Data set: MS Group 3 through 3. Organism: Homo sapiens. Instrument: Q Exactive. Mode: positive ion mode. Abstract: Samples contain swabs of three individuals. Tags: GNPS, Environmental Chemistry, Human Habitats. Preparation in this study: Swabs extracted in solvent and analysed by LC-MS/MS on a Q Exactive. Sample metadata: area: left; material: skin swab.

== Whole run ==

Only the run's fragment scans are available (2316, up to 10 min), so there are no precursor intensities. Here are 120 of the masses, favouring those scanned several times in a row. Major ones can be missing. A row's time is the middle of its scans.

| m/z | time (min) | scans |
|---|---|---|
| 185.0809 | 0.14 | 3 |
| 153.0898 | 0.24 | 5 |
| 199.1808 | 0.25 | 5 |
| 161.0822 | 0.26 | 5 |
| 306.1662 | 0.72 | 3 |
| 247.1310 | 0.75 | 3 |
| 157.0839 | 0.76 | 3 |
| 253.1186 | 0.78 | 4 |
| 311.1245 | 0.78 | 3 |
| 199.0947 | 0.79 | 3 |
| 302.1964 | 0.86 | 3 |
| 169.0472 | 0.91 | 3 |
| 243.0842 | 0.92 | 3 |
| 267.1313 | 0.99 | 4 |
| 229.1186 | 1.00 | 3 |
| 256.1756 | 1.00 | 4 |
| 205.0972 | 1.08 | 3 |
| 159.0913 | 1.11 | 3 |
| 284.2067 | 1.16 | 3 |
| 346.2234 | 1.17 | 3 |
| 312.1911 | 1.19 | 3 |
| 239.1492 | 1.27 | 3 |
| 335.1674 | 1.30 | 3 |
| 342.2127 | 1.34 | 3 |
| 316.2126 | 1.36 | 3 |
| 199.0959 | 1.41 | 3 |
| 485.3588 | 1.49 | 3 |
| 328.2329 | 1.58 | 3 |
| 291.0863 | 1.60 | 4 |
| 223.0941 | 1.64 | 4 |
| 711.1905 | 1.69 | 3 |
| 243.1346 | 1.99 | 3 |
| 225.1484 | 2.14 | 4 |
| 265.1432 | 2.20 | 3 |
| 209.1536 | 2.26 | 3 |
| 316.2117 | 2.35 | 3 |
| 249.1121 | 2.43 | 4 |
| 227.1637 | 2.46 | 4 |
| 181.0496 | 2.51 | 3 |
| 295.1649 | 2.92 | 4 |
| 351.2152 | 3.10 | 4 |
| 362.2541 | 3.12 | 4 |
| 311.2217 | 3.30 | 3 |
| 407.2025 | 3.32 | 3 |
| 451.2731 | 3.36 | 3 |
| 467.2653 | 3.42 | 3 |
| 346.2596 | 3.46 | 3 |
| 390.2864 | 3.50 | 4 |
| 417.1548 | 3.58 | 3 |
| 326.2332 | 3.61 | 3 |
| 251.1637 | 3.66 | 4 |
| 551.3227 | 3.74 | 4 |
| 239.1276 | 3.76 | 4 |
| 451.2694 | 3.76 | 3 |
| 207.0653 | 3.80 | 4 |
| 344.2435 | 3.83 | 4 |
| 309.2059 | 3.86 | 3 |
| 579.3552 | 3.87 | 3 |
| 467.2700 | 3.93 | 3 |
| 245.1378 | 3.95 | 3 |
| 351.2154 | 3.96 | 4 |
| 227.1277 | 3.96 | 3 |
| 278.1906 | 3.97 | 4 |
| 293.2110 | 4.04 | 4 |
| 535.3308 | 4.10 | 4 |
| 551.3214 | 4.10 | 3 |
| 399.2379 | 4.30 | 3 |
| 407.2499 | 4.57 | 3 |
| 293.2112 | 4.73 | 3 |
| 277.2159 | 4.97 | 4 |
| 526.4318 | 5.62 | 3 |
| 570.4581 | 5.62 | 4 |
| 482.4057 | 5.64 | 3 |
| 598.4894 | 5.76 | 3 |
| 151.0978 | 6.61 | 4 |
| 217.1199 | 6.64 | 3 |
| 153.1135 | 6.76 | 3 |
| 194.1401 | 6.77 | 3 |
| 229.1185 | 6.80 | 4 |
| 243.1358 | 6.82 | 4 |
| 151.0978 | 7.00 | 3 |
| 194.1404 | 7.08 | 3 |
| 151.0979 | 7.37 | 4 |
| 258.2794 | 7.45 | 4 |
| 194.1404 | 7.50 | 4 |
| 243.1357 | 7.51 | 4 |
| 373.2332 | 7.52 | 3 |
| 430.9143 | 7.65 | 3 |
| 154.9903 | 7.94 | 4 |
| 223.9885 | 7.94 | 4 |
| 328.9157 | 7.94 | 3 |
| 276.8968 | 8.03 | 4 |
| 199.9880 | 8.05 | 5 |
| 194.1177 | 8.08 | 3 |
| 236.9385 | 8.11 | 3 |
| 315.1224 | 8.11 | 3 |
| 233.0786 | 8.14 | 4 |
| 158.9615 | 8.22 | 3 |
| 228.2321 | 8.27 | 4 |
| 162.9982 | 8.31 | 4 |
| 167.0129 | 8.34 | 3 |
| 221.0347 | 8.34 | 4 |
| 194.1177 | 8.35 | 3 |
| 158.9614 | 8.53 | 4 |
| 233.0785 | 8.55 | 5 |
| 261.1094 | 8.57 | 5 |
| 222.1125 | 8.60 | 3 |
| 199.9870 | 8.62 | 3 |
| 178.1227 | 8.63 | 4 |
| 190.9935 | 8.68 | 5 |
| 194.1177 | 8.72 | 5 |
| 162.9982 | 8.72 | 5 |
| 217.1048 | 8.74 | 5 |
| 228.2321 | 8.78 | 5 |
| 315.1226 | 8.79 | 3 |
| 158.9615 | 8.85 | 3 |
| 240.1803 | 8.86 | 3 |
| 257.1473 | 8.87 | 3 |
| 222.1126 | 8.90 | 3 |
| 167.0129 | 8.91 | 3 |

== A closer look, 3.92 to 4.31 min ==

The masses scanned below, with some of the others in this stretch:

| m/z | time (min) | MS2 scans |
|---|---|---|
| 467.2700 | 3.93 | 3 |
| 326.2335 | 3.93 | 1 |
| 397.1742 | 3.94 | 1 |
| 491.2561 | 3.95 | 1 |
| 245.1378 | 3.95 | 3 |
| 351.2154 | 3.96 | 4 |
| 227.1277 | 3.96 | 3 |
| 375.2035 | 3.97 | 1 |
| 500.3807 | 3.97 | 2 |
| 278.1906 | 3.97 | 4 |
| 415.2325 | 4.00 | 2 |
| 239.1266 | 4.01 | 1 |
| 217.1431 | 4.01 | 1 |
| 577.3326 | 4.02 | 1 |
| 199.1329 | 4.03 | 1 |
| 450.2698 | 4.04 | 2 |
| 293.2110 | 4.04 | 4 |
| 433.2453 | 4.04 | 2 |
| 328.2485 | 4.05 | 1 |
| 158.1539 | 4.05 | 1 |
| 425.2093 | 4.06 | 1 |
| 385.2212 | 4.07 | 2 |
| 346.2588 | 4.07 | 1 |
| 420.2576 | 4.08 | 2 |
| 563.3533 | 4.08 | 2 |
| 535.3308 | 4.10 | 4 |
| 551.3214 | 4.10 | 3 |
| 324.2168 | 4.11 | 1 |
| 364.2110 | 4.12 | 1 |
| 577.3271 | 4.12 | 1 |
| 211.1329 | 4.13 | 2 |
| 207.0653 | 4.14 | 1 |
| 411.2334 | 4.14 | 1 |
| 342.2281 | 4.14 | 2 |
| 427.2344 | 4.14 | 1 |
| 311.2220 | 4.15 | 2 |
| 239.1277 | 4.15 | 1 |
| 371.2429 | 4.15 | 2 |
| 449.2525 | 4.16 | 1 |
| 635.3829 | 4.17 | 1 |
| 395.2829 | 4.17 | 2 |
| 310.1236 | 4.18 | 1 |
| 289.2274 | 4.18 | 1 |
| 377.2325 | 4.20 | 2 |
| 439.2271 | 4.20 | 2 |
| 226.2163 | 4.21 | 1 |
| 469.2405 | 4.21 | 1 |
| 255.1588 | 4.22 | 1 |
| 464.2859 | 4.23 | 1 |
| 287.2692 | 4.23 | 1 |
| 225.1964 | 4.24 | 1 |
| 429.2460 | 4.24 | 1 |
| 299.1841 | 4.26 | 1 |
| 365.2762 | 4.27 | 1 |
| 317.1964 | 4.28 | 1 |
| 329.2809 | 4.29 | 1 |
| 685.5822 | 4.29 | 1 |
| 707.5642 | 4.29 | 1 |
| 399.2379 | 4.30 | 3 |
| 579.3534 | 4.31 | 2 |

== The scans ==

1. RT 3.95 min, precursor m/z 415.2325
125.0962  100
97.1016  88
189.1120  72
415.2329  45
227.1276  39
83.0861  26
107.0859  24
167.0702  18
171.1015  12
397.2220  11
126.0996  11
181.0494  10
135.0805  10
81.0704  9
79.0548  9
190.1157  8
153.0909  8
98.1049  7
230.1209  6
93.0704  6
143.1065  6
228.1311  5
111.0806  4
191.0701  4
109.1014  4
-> The ion is C21H35O8+.

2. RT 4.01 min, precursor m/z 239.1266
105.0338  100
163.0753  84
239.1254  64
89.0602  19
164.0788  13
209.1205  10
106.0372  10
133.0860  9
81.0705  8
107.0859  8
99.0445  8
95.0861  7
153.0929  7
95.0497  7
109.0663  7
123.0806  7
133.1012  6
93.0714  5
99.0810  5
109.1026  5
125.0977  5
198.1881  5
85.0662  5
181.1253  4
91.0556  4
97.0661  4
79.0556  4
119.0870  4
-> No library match. No confident formula. Fragments with one fitting formula: 133.0860 C6H13O3+, 107.0859 C8H11+, 99.0445 C5H7O2+, 89.0602 C4H9O2+, 81.0705 C6H9+. Commonly read as 89.0602 (polyethylene glycol unit), though other structures fit.

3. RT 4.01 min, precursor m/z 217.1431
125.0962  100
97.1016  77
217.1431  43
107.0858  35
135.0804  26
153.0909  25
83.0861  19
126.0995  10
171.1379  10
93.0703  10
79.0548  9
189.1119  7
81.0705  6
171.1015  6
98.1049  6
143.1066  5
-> Assigned product ions: 125.0962 C8H13O+, 97.1016 C7H13+. Tentatively azelaic acid monoethyl ester, CCOC(=O)CCCCCCCC(=O)O (C11H20O4, [M+H]+).
Candidates for C11H20O4 [M+H]+, with the chance of each:
- azelaic acid monoethyl ester, CCOC(=O)CCCCCCCC(=O)O, p=55%
- Undecanedioic acid, O=C(O)CCCCCCCCCC(=O)O, p=3%
- other, p=42%

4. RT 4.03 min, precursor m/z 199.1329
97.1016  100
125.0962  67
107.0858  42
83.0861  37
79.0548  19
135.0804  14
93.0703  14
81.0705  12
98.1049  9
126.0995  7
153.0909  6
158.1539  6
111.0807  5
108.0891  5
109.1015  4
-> Comes out with scan 3, and together they fit one molecule, C11H20O4, as [M+H]+ there and [M+H-H2O]+ here. So this ion is probably C11H19O3+.
Candidates for C11H20O4 [M+H-H2O]+, with the chance of each:
- azelaic acid monoethyl ester, CCOC(=O)CCCCCCCC(=O)O, p=30%
- other, p=70%

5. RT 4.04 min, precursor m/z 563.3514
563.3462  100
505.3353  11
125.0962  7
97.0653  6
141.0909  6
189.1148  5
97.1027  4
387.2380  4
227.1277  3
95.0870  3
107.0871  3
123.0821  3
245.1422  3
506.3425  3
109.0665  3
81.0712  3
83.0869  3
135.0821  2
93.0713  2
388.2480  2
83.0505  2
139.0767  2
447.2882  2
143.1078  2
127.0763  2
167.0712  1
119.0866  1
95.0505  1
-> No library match. No confident formula. Fragments with one fitting formula: 167.0712 C9H11O3+, 127.0763 C7H11O2+, 125.0962 C8H13O+, 97.0653 C6H9O+.

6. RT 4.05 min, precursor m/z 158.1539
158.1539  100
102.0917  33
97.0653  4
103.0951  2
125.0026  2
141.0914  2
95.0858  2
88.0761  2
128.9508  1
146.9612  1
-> Fragments: 102.0917 C5H12NO+, 95.0858 C7H11+. Likely formula C9H19NO ([M+H]+, ion C9H20NO+).

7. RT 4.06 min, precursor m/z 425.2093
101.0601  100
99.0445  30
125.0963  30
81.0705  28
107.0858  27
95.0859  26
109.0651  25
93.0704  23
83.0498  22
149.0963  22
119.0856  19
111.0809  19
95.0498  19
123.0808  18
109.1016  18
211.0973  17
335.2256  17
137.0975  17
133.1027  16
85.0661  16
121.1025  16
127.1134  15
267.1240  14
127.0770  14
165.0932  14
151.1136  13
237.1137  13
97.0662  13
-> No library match. No confident formula. Fragments with one fitting formula: 125.0963 C8H13O+, 107.0858 C8H11+, 101.0601 C5H9O2+, 99.0445 C5H7O2+, 81.0705 C6H9+.

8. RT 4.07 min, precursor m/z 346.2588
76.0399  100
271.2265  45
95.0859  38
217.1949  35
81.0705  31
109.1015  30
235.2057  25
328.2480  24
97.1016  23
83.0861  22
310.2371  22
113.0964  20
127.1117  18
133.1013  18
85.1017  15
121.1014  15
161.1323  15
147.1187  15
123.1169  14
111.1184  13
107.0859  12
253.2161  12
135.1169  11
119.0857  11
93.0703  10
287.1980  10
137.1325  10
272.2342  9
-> Fragments: 271.2265 C16H31O3+, 76.0399 C2H6NO2+. Likely formula C18H35NO5 ([M+H]+, ion C18H36NO5+). Class: Carboxylic acids and derivatives.

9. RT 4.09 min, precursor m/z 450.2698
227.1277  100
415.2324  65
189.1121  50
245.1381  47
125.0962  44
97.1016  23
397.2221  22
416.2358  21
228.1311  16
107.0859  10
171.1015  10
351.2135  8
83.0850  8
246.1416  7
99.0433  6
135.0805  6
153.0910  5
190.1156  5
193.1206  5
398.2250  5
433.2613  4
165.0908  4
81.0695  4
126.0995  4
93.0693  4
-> Fragments: 415.2324 C21H35O8+, 245.1381 C12H21O5+, 227.1277 C12H19O4+, 189.1121 C9H17O4+, 125.0962 C8H13O+, 97.1016 C7H13+. Tentative composition C21H40NO9+.

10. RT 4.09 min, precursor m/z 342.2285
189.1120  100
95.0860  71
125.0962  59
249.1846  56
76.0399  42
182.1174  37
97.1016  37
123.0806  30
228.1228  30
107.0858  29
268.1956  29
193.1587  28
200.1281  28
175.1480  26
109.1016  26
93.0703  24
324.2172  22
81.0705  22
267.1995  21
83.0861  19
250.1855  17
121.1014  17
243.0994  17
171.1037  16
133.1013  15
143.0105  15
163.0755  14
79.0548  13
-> Fragment formulas: 189.1120 C9H17O4+, 95.0860 C7H11+. Tentatively the lipid FA 16:2;O2 amide of glycine (C18H31NO5, [M+H]+).

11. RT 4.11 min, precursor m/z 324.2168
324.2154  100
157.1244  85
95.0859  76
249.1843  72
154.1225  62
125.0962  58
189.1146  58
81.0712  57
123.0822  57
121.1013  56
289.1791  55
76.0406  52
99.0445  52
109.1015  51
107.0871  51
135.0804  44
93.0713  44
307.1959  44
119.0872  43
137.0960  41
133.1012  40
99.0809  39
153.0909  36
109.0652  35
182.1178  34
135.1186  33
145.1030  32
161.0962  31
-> Appears at about the same time as scan 10, and the two masses fit one molecule, C18H31NO5, as [M+H]+ there and [M+H-H2O]+ here. Without that clue: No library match. No confident formula. Losses from the precursor: C2H5NO2 to 249.1843. Fragments with one fitting formula: 125.0962 C8H13O+, 121.1013 C9H13+, 109.1015 C8H13+, 99.0445 C5H7O2+, 95.0859 C7H11+.

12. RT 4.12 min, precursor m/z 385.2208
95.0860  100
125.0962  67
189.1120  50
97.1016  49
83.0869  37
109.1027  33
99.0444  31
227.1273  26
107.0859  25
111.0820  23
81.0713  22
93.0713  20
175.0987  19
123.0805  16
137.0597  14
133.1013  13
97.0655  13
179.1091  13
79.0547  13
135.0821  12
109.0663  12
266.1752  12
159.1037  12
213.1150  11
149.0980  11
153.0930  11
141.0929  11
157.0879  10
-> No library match. Tentative formulas, best first: C20H33O7+ 0.14. Fragments with one fitting formula: 125.0962 C8H13O+, 107.0859 C8H11+, 99.0444 C5H7O2+, 97.1016 C7H13+, 95.0860 C7H11+.

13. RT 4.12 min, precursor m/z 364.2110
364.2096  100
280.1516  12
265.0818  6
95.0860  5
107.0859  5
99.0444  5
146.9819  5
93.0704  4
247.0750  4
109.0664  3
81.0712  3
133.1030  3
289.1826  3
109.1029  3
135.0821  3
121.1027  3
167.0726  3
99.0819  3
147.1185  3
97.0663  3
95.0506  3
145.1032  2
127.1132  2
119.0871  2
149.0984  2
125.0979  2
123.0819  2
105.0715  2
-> Comes out with scan 10, and together they fit one molecule, C18H31NO5, as [M+H]+ there and [M+Na]+ here. From this scan alone: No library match. No confident formula. Fragments with one fitting formula: 107.0859 C8H11+, 99.0444 C5H7O2+, 95.0860 C7H11+, 93.0704 C7H9+.

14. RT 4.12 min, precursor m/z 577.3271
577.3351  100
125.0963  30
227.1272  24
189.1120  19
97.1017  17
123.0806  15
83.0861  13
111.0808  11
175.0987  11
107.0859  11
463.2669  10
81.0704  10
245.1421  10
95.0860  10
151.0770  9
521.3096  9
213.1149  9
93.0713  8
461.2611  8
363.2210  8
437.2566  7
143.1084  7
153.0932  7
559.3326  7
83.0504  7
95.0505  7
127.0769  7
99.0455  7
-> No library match. No confident formula. Fragments with one fitting formula: 125.0963 C8H13O+, 111.0808 C7H11O+, 107.0859 C8H11+, 97.1017 C7H13+, 83.0861 C6H11+.

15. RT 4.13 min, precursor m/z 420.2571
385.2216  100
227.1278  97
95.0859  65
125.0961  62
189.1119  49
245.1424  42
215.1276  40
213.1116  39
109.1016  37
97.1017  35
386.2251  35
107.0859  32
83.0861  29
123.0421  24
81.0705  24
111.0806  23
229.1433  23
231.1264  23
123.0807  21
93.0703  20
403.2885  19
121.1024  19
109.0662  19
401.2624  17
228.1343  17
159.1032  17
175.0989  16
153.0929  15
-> Assigned ions: 385.2216 C20H33O7+, 227.1278 C12H19O4+, 125.0961 C8H13O+, 95.0859 C7H11+. Tentative composition C20H38NO8+.

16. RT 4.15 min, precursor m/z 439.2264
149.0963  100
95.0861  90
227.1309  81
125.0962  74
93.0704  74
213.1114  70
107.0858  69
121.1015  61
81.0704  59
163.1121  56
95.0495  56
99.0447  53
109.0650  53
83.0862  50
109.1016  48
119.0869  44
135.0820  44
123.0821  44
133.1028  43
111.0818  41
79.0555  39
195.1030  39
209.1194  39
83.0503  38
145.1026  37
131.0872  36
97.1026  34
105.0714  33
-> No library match. No confident formula. Fragments with one fitting formula: 149.0963 C10H13O+, 125.0962 C8H13O+, 107.0858 C8H11+, 95.0861 C7H11+, 93.0704 C7H9+.

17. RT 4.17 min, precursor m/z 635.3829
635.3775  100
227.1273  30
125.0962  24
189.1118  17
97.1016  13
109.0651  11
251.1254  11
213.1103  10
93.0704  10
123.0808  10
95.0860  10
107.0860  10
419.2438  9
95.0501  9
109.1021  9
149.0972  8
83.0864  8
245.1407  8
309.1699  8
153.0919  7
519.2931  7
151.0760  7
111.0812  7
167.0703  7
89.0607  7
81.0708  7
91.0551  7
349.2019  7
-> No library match. No confident formula. Fragments with one fitting formula: 125.0962 C8H13O+, 109.0651 C7H9O+, 97.1016 C7H13+, 95.0860 C7H11+, 93.0704 C7H9+.

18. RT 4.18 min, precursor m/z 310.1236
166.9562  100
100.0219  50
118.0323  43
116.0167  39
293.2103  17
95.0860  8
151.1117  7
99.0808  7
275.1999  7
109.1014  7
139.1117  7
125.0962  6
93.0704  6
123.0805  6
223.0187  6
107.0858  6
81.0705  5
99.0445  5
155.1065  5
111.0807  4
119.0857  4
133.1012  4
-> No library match. No confident formula. Fragments with one fitting formula: 125.0962 C8H13O+, 109.1014 C8H13+, 99.0808 C6H11O+, 95.0860 C7H11+, 93.0704 C7H9+.

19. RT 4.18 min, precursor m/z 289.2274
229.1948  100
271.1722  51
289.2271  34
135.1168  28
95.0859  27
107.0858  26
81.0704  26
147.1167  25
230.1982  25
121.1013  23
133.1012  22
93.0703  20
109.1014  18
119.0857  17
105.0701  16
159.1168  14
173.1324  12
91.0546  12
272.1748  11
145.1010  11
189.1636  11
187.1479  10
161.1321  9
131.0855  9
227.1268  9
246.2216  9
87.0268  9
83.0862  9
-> Fragments: 229.1948 C17H25+, 135.1168 C10H15+. The ion is C18H29N2O+.

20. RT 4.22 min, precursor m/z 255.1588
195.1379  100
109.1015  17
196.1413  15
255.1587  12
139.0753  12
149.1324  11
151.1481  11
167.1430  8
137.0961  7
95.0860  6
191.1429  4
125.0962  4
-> Assigned ions: 195.1379 C12H19O2+, 139.0753 C8H11O2+, 109.1015 C8H13+. The ion is C14H23O4+.

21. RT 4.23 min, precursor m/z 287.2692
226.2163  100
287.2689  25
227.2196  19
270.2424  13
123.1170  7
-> Likely formula C16H34N2O2 ([M+H]+, ion C16H35N2O2+).

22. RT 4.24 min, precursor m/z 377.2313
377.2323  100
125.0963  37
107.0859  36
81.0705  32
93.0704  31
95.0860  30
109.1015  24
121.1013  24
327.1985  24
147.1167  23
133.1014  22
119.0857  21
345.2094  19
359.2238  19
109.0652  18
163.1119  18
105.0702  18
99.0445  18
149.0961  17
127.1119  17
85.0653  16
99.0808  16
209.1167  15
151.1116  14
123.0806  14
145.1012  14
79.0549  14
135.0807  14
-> Peaks explained: 125.0963 C8H13O+, 107.0859 C8H11+, 93.0704 C7H9+, 81.0705 C6H9+. The ion is C22H33O5+.

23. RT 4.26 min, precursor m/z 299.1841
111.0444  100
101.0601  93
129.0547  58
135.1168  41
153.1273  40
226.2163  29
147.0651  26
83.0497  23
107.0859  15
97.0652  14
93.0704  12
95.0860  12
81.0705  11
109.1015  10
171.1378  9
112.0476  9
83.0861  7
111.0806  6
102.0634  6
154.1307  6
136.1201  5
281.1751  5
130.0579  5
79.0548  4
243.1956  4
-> The ion is C16H27O5+.

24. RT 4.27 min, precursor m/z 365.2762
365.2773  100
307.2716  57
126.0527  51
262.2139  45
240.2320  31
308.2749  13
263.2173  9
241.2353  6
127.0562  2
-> Fragments: 307.2716 C17H36N2NaO+, 262.2139 C15H29NNaO+, 126.0527 C4H9NNaO2+. [M+Na]+ of C19H38N2O3: Lauramidopropyl betaine, CCCCCCCCCCCC(=O)NCCC[N+](C)(C)CC(=O)[O-], or an isomer much like it. Class: Carboxylic acids and derivatives.

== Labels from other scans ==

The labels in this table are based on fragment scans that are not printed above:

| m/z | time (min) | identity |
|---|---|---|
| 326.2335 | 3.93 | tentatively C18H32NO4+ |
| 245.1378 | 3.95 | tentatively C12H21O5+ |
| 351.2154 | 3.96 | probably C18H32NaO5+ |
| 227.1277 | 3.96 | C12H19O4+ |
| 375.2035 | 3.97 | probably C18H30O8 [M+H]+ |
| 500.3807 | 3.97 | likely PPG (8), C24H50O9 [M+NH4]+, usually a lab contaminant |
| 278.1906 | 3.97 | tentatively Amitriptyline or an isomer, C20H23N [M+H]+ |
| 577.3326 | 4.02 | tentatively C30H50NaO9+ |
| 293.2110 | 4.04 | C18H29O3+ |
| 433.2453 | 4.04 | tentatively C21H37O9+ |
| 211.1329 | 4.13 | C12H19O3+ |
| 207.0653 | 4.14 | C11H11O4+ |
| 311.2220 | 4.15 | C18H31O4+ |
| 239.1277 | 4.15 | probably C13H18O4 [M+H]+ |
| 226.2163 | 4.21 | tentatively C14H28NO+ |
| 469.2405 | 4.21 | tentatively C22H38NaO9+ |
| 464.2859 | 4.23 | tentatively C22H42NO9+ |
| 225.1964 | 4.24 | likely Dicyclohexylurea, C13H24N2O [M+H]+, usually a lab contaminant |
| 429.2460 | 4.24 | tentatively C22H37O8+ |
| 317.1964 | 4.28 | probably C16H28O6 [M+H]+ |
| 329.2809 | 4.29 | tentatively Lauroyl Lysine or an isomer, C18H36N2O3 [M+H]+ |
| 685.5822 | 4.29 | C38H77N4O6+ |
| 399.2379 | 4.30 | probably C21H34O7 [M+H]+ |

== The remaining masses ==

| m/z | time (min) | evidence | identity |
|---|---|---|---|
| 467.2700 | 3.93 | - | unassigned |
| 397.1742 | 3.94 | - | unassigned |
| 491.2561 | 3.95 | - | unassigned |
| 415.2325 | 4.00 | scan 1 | C21H35O8+ |
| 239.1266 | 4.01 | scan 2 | unassigned |
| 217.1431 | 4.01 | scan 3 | tentatively azelaic acid monoethyl ester, C11H20O4 [M+H]+ |
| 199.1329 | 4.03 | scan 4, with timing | probably [M+H-H2O]+ of the molecule that gives 217.1431 (tentatively azelaic acid monoethyl ester) |
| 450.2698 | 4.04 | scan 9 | tentatively C21H40NO9+ |
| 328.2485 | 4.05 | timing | probably [M+H-H2O]+ of the molecule that gives 346.2588 (C18H35NO5) |
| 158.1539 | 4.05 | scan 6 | probably C9H19NO [M+H]+ |
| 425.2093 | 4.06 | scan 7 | unassigned |
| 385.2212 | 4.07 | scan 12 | unassigned |
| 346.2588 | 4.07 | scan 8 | probably C18H35NO5 [M+H]+ |
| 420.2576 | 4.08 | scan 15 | tentatively C20H38NO8+ |
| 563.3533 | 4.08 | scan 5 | unassigned |
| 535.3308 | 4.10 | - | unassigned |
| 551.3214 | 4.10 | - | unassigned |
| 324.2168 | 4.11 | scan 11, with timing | probably [M+H-H2O]+ of the molecule that gives 342.2281 (tentatively FA 16:2;O2 amide of glycine) |
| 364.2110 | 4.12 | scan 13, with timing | probably [M+Na]+ of the molecule that gives 342.2281 (tentatively FA 16:2;O2 amide of glycine) |
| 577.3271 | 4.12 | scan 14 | unassigned |
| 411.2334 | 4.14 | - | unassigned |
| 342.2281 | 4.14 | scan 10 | tentatively FA 16:2;O2 amide of glycine, C18H31NO5 [M+H]+ |
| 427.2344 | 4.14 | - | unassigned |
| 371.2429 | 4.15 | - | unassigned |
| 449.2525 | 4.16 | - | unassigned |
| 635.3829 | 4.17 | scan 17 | unassigned |
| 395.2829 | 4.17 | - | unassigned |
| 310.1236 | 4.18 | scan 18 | unassigned |
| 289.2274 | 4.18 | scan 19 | C18H29N2O+ |
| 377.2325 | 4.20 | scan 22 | C22H33O5+ |
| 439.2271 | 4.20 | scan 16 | unassigned |
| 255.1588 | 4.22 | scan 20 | C14H23O4+ |
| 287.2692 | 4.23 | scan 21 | probably C16H34N2O2 [M+H]+ |
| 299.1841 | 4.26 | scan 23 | C16H27O5+ |
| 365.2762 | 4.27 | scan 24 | Lauramidopropyl betaine or an isomer, C19H38N2O3 [M+Na]+, usually a lab contaminant |
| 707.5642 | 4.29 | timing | probably [2M+Na]+ of the molecule that gives 365.2762 (Lauramidopropyl betaine or an isomer), usually a lab contaminant |
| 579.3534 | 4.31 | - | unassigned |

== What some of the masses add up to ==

- At 4.01 min, 2 masses probably come from one molecule, tentatively azelaic acid monoethyl ester (C11H20O4): 217.1431 [M+H]+ and 199.1329 [M+H-H2O]+.
- At 4.07 min, 2 masses probably come from one molecule, C18H35NO5: 346.2588 [M+H]+ and 328.2485 [M+H-H2O]+.
- At 4.14 min, 3 masses probably come from one molecule, tentatively FA 16:2;O2 amide of glycine (C18H31NO5): 342.2281 [M+H]+, 364.2110 [M+Na]+ and 324.2168 [M+H-H2O]+.
- At 4.27 min, 2 masses probably come from one molecule, Lauramidopropyl betaine or an isomer (C19H38N2O3), usually a lab contaminant: 365.2762 [M+Na]+ and 707.5642 [2M+Na]+.